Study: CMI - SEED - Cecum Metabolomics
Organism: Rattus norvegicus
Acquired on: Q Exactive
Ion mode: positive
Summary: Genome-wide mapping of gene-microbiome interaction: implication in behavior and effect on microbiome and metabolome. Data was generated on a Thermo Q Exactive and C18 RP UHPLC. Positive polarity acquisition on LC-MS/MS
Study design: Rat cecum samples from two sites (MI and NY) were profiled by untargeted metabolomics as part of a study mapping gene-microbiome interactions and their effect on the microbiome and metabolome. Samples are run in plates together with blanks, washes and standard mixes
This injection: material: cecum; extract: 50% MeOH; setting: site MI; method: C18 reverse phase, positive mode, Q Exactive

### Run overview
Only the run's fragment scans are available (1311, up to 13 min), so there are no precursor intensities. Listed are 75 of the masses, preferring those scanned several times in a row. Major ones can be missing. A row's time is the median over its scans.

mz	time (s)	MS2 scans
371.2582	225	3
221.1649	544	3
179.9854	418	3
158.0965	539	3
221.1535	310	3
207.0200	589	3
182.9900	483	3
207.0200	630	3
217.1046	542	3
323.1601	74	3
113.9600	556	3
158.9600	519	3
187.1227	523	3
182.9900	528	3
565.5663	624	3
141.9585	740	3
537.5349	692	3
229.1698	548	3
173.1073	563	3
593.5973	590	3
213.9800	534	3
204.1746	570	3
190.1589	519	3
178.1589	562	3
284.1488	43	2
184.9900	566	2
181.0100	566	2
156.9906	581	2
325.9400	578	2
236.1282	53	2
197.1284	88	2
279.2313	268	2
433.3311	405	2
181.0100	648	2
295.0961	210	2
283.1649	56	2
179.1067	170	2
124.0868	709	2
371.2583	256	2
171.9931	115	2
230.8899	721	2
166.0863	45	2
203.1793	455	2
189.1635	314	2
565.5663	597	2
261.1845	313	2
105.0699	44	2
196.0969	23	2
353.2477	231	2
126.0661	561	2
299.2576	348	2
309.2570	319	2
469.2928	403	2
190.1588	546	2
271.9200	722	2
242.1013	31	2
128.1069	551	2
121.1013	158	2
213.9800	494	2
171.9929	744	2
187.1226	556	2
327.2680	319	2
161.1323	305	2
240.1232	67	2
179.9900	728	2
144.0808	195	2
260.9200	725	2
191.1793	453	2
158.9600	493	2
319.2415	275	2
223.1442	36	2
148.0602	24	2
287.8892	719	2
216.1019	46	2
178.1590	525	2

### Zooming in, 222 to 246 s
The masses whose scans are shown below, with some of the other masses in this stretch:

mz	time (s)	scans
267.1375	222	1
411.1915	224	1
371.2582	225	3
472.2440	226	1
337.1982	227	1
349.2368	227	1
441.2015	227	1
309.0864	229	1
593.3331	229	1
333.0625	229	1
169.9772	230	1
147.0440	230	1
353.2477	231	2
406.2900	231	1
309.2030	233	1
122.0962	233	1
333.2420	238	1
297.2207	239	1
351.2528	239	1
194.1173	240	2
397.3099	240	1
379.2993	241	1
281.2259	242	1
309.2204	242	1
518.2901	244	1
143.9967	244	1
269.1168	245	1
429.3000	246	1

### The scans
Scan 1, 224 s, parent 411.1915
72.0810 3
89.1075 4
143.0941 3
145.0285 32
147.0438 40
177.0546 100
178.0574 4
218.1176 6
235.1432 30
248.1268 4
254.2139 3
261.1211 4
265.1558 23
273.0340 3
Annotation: [M+H]+ of C23H26N2O5, probably COc1cc(C=CC(=O)NCCCCNC(=O)C=Cc2ccc(O)cc2)ccc1O. Estimated probability 0.72. Class: Cinnamic acids and derivatives.
Peak assignments:
  145.0285 = C9H5O2+
  147.0438 = C9H7O2+ coumaroyl acylium
  177.0546 = C10H9O3+ feruloyl acylium
  218.1176 = C13H16NO2+ from *CCCCNC(=O)C=Cc1ccc(O)cc1
  235.1432 = C13H19N2O2+ from *NCCCCNC(=O)C=Cc1ccc(O)cc1
Ranked candidates for C23H26N2O5 [M+H]+:
  COc1cc(C=CC(=O)NCCCCNC(=O)C=Cc2ccc(O)cc2)ccc1O: 72%
  Coumaroyl feruloylputrescine, COc1cc(C=CC(=O)N(CCCCN)C(=O)C=Cc2ccc(O)cc2)ccc1O: 4%
  not listed: 24%

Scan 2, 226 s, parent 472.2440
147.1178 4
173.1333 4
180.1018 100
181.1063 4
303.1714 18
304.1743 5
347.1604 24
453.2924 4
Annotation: Best ion formula, uncertain: C25H34N3O6+. This ion alone may not settle the call. Estimated probability 0.58.
Peak assignments:
  173.1333 = C13H17+
  180.1018 = C10H14NO2+
  303.1714 = C17H23N2O3+
  347.1604 = C18H23N2O5+

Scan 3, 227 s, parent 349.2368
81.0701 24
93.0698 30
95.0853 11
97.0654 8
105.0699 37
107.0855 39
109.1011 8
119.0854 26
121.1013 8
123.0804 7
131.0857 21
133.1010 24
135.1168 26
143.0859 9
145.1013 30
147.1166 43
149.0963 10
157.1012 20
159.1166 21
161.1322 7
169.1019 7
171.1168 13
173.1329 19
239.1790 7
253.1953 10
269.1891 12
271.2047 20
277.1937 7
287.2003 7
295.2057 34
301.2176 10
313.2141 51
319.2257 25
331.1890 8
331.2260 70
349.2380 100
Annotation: [M+H]+ of C21H32O4; a weak lead is Alfadolone, CC12CC(=O)C3C(CCC4CC(O)CCC43C)C1CCC2C(=O)CO or something close to it. Estimated probability 0.68.
Peak assignments:
  81.0701 = C6H9+
  93.0698 = C7H9+
  95.0853 = C7H11+
  97.0654 = C6H9O+
  105.0699 = C8H9+
  107.0855 = C8H11+
  109.1011 = C8H13+
  119.0854 = C9H11+
  121.1013 = C9H13+
  123.0804 = C8H11O+
  131.0857 = C10H11+
  133.1010 = C10H13+
  135.1168 = C10H15+
  143.0859 = C11H11+
  145.1013 = C11H13+
  147.1166 = C11H15+
  149.0963 = C10H13O+
  157.1012 = C12H13+
  159.1166 = C12H15+
  161.1322 = C12H17+
  169.1019 = C13H13+
  171.1168 = C13H15+
  173.1329 = C13H17+
  239.1790 = C18H23+
  253.1953 = C19H25+
  269.1891 = C19H25O+
  271.2047 = C19H27O+ (C2H6O3 lost)
  287.2003 = C19H27O2+ (C2H6O2 lost)
  295.2057 = C21H27O+ (3 H2O lost)
  319.2257 = C20H31O3+ (CH2O lost)
  331.2260 = C21H31O3+ (H2O lost)
  349.2380 = precursor
Ranked candidates for C21H32O4 [M+H]+:
  Alfadolone, CC12CC(=O)C3C(CCC4CC(O)CCC43C)C1CCC2C(=O)CO: 47%
  CC(=O)C1(O)CCC2C3CCC4CC(O)CCC4(C)C3C(=O)CC21C: 20%
  CC(=O)C1CCC2C3CCC4CC(O)C(O)CC4(C)C3C(=O)CC12C: 7%
  not listed: 26%

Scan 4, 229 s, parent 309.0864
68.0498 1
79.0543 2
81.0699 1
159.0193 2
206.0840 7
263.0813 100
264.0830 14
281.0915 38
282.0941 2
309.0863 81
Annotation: [M+H]+ of C17H12N2O4, probably Flazin, O=C(O)c1cc2c([nH]c3ccccc32)c(-c2ccc(CO)o2)n1. Estimated probability 0.75.
Peak assignments:
  263.0813 = C16H11N2O2+ (CH2O2 lost)
  281.0915 = C16H13N2O3+ (CO lost)
  309.0863 = precursor
Ranked candidates for C17H12N2O4 [M+H]+:
  Flazin, O=C(O)c1cc2c([nH]c3ccccc32)c(-c2ccc(CO)o2)n1: 75%
  not listed: 25%

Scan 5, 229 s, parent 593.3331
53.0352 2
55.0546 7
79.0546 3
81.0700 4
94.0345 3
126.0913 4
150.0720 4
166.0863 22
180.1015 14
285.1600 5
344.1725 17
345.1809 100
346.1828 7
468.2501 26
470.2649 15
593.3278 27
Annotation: [M+H]+ of C33H44N4O6; best candidate, uncertain: Urobilinogen, CCC1=C(C)C(Cc2[nH]c(Cc3[nH]c(CC4NC(=O)C(C)=C4CC)c(C)c3CCC(=O)O)c(CCC(=O)O)c2C)NC1=O. Estimated probability 0.53. Class: Tetrapyrroles and derivatives.
Peak assignments:
  55.0546 = C4H7+
  126.0913 = C7H12NO+
  166.0863 = C9H12NO2+
  180.1015 = C10H14NO2+
  285.1600 = C17H21N2O2+
  344.1725 = C19H24N2O4+•
  345.1809 = C19H25N2O4+
  468.2501 = C26H34N3O5+
  470.2649 = C26H36N3O5+
  593.3278 = precursor
Ranked candidates for C33H44N4O6 [M+H]+:
  Urobilinogen, CCC1=C(C)C(Cc2[nH]c(Cc3[nH]c(CC4NC(=O)C(C)=C4CC)c(C)c3CCC(=O)O)c(CCC(=O)O)c2C)NC1=O: 53%
  not listed: 47%

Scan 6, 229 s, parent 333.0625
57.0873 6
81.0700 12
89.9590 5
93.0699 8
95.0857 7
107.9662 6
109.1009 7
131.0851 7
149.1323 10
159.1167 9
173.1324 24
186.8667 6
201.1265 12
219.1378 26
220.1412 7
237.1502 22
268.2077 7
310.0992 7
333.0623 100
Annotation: Composition C12H14N4NaO4S+; not identified further. This ion alone may not settle the call.

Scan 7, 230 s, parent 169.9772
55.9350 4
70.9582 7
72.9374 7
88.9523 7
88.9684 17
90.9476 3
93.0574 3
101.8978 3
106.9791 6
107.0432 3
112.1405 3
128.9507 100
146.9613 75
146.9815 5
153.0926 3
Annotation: Likely inorganic or metal-containing ion. Estimated probability 0.80.

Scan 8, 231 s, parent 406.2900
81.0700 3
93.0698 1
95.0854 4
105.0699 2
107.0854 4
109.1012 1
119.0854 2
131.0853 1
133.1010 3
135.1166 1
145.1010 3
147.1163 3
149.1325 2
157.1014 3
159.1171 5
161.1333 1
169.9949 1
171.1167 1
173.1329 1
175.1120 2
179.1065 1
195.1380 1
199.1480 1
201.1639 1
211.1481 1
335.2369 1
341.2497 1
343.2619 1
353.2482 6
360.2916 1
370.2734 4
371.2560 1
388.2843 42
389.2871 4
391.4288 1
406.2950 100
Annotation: Low-mass fragments fit 159.1171 C12H15+, 157.1014 C12H13+, 147.1163 C11H15+, 145.1010 C11H13+, 133.1010 C10H13+, 107.0854 C8H11+, 95.0854 C7H11+, 81.0700 C6H9+. No formula scored well. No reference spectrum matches.

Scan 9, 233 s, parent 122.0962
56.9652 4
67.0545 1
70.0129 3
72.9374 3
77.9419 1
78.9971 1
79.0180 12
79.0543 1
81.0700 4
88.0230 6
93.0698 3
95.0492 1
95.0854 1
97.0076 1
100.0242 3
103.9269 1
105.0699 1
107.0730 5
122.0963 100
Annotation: Composition C8H12N+; not identified further.

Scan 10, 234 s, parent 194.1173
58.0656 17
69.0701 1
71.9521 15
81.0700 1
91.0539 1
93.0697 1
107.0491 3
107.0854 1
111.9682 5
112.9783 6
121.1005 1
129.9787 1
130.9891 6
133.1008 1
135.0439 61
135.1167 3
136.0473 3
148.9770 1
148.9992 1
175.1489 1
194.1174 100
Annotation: Ion C11H16NO2+, likely [M]+ of C11H16NO2; structure open. Estimated probability 0.81.
Peak assignments:
  58.0656 = C3H8N+
  107.0491 = C7H7O+ (C4H9NO lost)
  135.0439 = C8H7O2+ (C3H9N lost)
  135.1167 = C10H15+ (CHNO2 lost)
  194.1174 = precursor
Ranked candidates for C11H16NO2 [M]+:
  (4-carboxyphenyl)methyl-trimethylazanium, C[N+](C)(C)Cc1ccc(C(=O)O)cc1: 48%
  (3-carboxyphenyl)methyl-trimethylazanium, C[N+](C)(C)Cc1cccc(C(=O)O)c1: 3%
  not listed: 49%

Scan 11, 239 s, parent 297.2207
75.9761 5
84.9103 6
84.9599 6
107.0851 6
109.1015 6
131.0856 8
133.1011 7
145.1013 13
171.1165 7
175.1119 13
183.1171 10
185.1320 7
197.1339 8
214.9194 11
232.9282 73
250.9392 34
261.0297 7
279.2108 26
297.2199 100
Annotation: Composition C21H29O+; not identified further. A better scan would help confirm this.

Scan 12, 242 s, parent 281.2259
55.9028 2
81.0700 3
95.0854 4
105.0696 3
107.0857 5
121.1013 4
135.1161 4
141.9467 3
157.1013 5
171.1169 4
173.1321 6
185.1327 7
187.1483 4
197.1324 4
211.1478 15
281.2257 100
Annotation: Best ion formula, uncertain: C21H29+. Estimated probability 0.86.
Peak assignments:
  81.0700 = C6H9+
  95.0854 = C7H11+
  105.0696 = C8H9+
  107.0857 = C8H11+
  121.1013 = C9H13+
  135.1161 = C10H15+
  157.1013 = C12H13+
  171.1169 = C13H15+
  173.1321 = C13H17+
  185.1327 = C14H17+ (C7H12 lost)
  187.1483 = C14H19+ (C7H10 lost)
  197.1324 = C15H17+ (C6H12 lost)
  211.1478 = C16H19+ (C5H10 lost)
  281.2257 = precursor
Ranked candidates for C21H28 [M+H]+:
  CCC1=CCC2C3CCC4=CCC=CC4(C)C3=CCC12C: 10%
  CCC1=CCC2C3CCC4=CC=CCC4(C)C3=CCC12C: 6%
  not listed: 84%

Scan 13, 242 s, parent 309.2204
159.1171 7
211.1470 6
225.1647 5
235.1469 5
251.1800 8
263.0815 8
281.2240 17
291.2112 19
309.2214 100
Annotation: Best ion formula, uncertain: C22H29O+. Estimated probability 0.78.
Peak assignments:
  159.1171 = C12H15+
  225.1647 = C17H21+ (C5H8O lost)
  251.1800 = C19H23+ (C3H6O lost)
  291.2112 = C22H27+ (H2O lost)
  309.2214 = precursor

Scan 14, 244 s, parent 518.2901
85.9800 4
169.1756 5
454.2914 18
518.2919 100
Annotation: Best ion formula, uncertain: C27H45NNaO5S+. A better scan would help confirm this. Estimated probability 0.79.
Peak assignments:
  454.2914 = C26H41NNaO4+ (CH4OS lost)
  518.2919 = precursor

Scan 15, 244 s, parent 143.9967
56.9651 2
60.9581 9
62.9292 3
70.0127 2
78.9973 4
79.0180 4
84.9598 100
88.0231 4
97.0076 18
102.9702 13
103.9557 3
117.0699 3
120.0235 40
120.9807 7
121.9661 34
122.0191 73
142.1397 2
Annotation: Likely inorganic or metal-containing ion. A better scan would help confirm this. Estimated probability 0.78.

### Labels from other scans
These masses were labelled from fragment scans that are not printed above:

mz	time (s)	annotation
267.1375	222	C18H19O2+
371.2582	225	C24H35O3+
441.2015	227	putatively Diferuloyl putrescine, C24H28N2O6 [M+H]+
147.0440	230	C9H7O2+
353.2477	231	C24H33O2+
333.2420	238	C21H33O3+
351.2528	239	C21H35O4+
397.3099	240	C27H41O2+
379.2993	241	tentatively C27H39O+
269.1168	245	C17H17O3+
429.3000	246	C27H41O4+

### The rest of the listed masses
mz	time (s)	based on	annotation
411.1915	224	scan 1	likely COc1cc(C=CC(=O)NCCCCNC(=O)C=Cc2ccc(O)cc2)ccc1O, C23H26N2O5 [M+H]+
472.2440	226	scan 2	tentatively C25H34N3O6+
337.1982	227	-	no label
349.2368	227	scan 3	tentatively Alfadolone or an isomer, C21H32O4 [M+H]+
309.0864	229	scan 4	likely Flazin, C17H12N2O4 [M+H]+
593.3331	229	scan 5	tentatively Urobilinogen, C33H44N4O6 [M+H]+
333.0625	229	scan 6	probably C12H14N4NaO4S+
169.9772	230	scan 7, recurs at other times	probably an inorganic or metal-containing ion (perhaps background, or a peak's tail)
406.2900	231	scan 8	no label
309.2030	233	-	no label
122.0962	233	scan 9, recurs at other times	probably C8H12N+ (perhaps background, or a peak's tail)
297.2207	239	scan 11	probably C21H29O+
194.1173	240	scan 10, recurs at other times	probably C11H16NO2 [M]+ (perhaps background, or a peak's tail)
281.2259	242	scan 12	tentatively C21H29+
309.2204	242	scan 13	tentatively C22H29O+
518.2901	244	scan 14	tentatively C27H45NNaO5S+
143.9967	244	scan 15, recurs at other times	probably an inorganic or metal-containing ion (perhaps background, or a peak's tail)